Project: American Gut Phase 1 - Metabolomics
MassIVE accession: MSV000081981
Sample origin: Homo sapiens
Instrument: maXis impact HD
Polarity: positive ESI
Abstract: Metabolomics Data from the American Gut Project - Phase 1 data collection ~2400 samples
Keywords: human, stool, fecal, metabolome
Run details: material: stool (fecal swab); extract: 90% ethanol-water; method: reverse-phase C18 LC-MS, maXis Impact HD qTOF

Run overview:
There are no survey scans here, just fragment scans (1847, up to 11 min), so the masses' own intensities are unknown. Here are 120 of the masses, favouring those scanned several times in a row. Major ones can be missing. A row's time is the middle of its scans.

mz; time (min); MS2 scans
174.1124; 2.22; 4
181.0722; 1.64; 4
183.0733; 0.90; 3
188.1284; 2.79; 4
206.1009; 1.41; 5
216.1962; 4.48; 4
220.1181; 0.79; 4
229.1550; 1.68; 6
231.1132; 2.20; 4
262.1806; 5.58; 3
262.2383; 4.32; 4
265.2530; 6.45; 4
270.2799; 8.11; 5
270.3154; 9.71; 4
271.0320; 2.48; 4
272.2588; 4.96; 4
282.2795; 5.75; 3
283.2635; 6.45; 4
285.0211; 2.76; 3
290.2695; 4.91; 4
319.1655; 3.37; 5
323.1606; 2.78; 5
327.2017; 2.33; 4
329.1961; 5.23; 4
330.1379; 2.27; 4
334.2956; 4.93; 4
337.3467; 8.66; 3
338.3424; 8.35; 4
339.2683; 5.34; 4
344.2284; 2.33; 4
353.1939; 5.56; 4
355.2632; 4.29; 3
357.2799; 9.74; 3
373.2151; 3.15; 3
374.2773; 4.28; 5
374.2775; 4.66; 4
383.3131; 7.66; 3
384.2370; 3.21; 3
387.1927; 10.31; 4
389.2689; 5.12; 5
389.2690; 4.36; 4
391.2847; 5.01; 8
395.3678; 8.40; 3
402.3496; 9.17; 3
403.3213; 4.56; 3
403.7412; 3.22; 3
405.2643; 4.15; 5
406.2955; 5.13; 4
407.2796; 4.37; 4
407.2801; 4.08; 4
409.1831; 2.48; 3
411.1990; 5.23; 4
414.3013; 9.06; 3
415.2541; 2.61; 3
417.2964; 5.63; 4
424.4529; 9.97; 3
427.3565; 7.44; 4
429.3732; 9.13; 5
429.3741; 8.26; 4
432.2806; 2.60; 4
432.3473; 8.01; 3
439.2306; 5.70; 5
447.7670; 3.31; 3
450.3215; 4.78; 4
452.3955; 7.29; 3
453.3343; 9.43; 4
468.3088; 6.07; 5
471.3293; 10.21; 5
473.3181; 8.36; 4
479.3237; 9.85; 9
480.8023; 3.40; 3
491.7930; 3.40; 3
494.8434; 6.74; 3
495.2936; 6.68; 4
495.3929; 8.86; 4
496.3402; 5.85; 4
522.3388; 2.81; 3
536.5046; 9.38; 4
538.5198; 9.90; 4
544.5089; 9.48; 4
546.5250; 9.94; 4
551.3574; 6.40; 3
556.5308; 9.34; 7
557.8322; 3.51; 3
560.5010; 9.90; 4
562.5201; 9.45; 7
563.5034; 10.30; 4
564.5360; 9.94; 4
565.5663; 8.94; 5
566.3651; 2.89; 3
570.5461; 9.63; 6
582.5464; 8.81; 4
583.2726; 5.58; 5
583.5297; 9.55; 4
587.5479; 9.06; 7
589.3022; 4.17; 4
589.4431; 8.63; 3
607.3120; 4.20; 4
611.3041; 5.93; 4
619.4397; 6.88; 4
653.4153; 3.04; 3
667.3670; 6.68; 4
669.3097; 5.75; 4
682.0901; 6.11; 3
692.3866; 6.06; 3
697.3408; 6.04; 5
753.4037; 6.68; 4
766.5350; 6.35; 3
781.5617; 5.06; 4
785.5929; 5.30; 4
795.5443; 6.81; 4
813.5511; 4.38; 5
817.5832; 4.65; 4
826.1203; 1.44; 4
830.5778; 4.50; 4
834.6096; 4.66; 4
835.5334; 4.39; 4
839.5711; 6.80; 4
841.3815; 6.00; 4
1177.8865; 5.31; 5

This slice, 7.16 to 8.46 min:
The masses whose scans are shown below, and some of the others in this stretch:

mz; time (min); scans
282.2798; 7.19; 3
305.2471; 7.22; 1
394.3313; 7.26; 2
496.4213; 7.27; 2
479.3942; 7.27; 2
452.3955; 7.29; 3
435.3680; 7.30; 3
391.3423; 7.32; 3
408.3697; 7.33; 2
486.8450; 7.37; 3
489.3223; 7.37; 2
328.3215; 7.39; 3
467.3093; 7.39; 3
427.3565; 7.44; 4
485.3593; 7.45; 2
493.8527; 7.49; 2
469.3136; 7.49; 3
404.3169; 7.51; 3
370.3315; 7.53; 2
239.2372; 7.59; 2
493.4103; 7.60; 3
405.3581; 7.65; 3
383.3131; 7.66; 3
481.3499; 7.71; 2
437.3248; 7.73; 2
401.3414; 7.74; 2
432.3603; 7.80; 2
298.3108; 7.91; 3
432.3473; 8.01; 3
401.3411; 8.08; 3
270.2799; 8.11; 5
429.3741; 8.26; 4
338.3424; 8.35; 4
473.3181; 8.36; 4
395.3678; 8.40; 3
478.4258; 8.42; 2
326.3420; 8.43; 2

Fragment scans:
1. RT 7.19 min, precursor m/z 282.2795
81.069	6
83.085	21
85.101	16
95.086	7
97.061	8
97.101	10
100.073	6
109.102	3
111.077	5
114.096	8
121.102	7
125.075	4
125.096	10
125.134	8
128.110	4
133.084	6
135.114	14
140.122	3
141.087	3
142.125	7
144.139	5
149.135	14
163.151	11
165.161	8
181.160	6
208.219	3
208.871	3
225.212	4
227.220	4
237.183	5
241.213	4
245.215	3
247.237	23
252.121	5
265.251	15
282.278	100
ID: The ion is C18H36NO+.

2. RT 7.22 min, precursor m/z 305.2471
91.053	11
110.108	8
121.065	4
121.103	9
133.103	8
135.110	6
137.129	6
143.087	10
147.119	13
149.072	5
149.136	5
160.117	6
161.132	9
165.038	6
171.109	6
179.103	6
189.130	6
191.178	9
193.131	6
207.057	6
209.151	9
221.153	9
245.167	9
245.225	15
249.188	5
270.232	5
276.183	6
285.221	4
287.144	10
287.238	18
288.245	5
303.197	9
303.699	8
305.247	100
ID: Ion formula probably C20H33O2+.

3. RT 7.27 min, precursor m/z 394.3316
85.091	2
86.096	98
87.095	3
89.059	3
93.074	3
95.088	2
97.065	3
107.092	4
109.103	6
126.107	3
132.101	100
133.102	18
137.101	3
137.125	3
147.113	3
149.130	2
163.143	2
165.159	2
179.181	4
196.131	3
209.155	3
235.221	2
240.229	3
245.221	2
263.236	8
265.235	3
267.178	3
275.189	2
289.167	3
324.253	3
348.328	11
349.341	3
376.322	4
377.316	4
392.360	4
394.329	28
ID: A weak lead: FA 18:2 amide of leucine, C24H43NO3, [M+H]+. Estimated probability 0.63.
Assigned peaks:
394.329 precursor
376.322 C24H42NO2+ (loss of H2O)
132.101 C6H14NO2+
86.096 C5H12N+

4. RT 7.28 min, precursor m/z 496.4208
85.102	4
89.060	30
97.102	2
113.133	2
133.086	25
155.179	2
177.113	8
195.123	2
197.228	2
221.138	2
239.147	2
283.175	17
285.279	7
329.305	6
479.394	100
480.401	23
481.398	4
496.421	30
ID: [M+NH4]+ of C26H54O7; a weak lead is 3,6,9,12,15,18-Hexaoxadotriacontan-1-ol, CCCCCCCCCCCCCCOCCOCCOCCOCCOCCOCCO or something close to it. Estimated probability 0.67.
Assigned peaks:
496.421 precursor
479.394 C26H55O7+ (loss of NH3)
283.175 C12H27O7+

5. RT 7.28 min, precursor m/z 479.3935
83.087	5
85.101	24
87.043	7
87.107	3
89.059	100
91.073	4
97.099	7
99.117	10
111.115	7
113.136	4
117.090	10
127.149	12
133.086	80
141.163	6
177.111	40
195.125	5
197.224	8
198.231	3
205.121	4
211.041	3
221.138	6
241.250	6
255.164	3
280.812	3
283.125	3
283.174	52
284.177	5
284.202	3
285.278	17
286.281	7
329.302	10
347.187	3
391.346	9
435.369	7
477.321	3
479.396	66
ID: Appears at about the same time as scan 4, and together they fit one molecule, C26H54O7, as [M+NH4]+ there and [M+H]+ here. So this ion is probably C26H55O7+.
Possible structures for C26H54O7 [M+H]+ (probability):
3,6,9,12,15,18-Hexaoxadotriacontan-1-ol, CCCCCCCCCCCCCCOCCOCCOCCOCCOCCOCCO (47%)
none of these (53%)
Assigned peaks:
479.396 precursor
435.369 C24H51O6+ (loss of C2H4O)
285.278 C18H37O2+ (loss of C8H18O5)
141.163 C10H21+
127.149 C9H19+
99.117 C7H15+
85.101 C6H13+

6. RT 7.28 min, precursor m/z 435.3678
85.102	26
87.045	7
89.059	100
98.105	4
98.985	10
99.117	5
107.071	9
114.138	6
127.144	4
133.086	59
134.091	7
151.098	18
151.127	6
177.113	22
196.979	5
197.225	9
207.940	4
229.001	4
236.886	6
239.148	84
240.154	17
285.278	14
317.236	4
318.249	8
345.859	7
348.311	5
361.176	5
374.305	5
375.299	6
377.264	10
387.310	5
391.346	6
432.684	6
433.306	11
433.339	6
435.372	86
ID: By mass alone: 151.098 C7H11N4+, 133.086 C6H13O3+, 99.117 C7H15+, 89.059 C4H9O2+, 85.102 C6H13+. Formula: undetermined. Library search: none.

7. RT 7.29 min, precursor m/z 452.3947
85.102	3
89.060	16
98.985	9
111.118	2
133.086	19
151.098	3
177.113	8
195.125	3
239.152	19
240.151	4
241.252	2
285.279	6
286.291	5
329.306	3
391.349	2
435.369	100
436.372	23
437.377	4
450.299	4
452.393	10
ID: [M+NH4]+ of C24H50O6; a weak lead is CCCCCCCCCCCCCCOCCOCCOCCOCCOCCO or something close to it. Estimated probability 0.64.
Assigned peaks:
452.393 precursor
435.369 C24H51O6+ (loss of NH3)

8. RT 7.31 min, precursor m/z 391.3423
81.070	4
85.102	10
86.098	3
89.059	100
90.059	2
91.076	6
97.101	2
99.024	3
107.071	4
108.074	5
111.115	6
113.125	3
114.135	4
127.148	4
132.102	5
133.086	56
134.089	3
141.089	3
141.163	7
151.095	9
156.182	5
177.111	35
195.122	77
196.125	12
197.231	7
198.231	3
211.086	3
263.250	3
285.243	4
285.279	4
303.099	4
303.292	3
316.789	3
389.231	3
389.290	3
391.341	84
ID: Ion C22H47O5+, likely [M+H]+ of C22H46O5; structure open. Estimated probability 0.97.
Possible structures for C22H46O5 [M+H]+ (probability):
2-[2-[2-(2-tetradecoxyethoxy)ethoxy]ethoxy]ethanol, CCCCCCCCCCCCCCOCCOCCOCCOCCO (48%)
none of these (52%)
Assigned peaks:
391.341 precursor
195.122 C8H19O5+ (loss of C14H28)
141.163 C10H21+
127.148 C9H19+
91.076 C4H11O2+
85.102 C6H13+

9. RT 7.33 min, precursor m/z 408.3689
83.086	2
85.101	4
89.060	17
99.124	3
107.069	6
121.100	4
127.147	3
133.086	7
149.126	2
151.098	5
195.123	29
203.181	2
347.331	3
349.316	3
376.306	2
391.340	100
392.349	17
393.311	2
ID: Appears at about the same time as scan 8, and together they fit one molecule, C22H46O5, as [M+H]+ there and [M+NH4]+ here. The ion is then C22H50NO5+.

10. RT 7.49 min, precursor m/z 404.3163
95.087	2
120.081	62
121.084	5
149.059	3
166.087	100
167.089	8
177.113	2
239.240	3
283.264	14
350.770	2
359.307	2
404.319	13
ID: Neutral formula C25H41NO3 ([M+H]+); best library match Phe-C16:0, SMILES CCCCCCCCCCCCCCCC(=O)NC(Cc1ccccc1)C(=O)O. The isomer FA 16:0 amide of phenylalanine fits about as well.
Assigned peaks:
404.319 precursor
283.264 C18H35O2+ (loss of C7H7NO)
166.087 C9H12NO2+
149.059 C9H9O2+
120.081 C8H10N+
95.087 C7H11+

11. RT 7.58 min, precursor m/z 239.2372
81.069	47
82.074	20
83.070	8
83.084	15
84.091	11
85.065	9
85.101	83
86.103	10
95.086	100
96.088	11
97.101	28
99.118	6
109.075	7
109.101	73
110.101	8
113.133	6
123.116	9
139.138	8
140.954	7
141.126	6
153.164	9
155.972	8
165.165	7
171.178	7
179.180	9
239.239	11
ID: The ion is C16H31O+. Estimated probability 1.00.
Assigned peaks:
239.239 precursor
179.180 C13H23+ (loss of C3H8O)
165.165 C12H21+ (loss of C4H10O)
153.164 C11H21+ (loss of C5H10O)
123.116 C9H15+ (loss of C7H16O)
113.133 C8H17+ (loss of C8H14O)
109.101 C8H13+ (loss of C8H18O)
97.101 C7H13+ (loss of C9H18O)
95.086 C7H11+ (loss of C9H20O)
85.101 C6H13+ (loss of C10H18O)
85.065 C5H9O+ (loss of C11H22)
81.069 C6H9+ (loss of C10H22O)

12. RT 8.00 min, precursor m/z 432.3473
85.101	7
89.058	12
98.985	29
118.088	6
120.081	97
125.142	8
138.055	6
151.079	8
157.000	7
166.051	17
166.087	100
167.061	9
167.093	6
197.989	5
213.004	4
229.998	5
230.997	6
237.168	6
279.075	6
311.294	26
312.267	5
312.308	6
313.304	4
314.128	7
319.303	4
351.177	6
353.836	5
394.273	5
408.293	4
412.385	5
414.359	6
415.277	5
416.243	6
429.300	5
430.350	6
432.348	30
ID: The ion is C27H46NO3+. Estimated probability 0.99.
Assigned peaks:
432.348 precursor
311.294 C20H39O2+ (loss of C7H7NO)
166.087 C9H12NO2+
166.051 C8H8NO3+
138.055 C7H8NO2+
120.081 C8H10N+
85.101 C6H13+

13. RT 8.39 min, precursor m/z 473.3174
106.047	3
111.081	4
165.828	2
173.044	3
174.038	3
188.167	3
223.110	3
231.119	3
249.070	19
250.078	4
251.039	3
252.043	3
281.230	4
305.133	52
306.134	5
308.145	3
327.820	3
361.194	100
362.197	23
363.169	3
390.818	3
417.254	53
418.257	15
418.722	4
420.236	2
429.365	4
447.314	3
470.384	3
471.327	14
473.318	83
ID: The ion is C29H46O3P+. A better scan would help confirm this.

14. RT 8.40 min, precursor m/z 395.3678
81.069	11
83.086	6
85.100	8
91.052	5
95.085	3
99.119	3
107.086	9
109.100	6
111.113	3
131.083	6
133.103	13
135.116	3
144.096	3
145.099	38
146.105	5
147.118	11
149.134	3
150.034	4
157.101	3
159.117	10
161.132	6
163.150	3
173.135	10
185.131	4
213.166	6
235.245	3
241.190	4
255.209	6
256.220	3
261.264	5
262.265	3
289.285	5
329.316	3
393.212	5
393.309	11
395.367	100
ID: The ion is C29H47+. A better scan would help confirm this.

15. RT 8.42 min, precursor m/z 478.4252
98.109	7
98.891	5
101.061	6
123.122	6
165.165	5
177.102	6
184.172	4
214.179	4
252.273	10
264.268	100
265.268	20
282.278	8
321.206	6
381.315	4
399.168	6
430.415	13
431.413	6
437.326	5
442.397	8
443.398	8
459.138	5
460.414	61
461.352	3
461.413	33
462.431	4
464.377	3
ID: A weak lead: Cer 30:3;O2, C30H55NO3, [M+H]+.

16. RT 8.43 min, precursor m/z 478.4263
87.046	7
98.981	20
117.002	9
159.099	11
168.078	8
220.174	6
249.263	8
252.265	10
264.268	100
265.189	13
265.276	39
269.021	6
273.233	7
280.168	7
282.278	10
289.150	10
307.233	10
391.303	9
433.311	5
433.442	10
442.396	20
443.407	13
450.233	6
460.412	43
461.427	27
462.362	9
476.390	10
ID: Level 3: Cer 18:1;O2/12:2 | C30H55NO3 | [M+H]+.
Assigned peaks:
264.268 C18H34N+

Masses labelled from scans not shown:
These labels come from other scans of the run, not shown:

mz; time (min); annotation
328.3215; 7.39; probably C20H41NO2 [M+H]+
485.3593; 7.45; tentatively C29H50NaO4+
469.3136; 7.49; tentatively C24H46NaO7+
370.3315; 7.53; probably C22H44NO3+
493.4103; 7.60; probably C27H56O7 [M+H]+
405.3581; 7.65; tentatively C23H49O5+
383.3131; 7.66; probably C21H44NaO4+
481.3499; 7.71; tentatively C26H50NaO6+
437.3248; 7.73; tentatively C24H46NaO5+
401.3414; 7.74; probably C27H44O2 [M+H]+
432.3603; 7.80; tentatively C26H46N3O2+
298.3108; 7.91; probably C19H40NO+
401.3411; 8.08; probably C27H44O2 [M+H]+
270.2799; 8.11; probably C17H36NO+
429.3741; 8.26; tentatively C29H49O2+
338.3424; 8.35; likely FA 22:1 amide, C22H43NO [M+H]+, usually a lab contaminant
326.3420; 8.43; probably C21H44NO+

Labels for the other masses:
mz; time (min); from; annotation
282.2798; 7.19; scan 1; probably C18H36NO+
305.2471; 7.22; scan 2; tentatively C20H33O2+
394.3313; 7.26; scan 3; tentatively FA 18:2 amide of leucine, C24H43NO3 [M+H]+
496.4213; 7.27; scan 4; tentatively 3,6,9,12,15,18-Hexaoxadotriacontan-1-ol or an isomer, C26H54O7 [M+NH4]+, usually a lab contaminant
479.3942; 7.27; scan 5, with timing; probably [M+H]+ of the molecule that gives 496.4213 (tentatively 3,6,9,12,15,18-Hexaoxadotriacontan-1-ol or an isomer), usually a lab contaminant
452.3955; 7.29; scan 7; tentatively CCCCCCCCCCCCCCOCCOCCOCCOCCOCCO or an isomer, C24H50O6 [M+NH4]+, usually a lab contaminant
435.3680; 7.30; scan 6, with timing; probably [M+H]+ of the molecule that gives 452.3955 (tentatively CCCCCCCCCCCCCCOCCOCCOCCOCCOCCO or an isomer), usually a lab contaminant
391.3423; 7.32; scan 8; probably C22H46O5 [M+H]+
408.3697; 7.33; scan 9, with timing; probably [M+NH4]+ of the molecule that gives 391.3423 (C22H46O5)
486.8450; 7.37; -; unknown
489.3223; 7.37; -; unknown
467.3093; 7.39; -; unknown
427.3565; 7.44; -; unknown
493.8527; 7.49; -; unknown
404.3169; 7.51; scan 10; putatively Phe-C16:0 or an isomer, C25H41NO3 [M+H]+
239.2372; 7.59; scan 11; C16H31O+
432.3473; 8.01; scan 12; C27H46NO3+
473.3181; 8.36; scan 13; probably C29H46O3P+
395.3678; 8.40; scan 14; probably C29H47+
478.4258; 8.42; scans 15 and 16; Cer 18:1;O2/12:2, C30H55NO3 [M+H]+

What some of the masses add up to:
- At 7.27 min, 2 masses probably come from one molecule, tentatively 3,6,9,12,15,18-Hexaoxadotriacontan-1-ol or an isomer (C26H54O7), usually a lab contaminant: 496.4213 [M+NH4]+ and 479.3942 [M+H]+.
- At 7.29 min, 2 masses probably come from one molecule, tentatively CCCCCCCCCCCCCCOCCOCCOCCOCCOCCO or an isomer (C24H50O6), usually a lab contaminant: 452.3955 [M+NH4]+ and 435.3680 [M+H]+.
- At 7.32 min, 2 masses probably come from one molecule, C22H46O5: 391.3423 [M+H]+ and 408.3697 [M+NH4]+.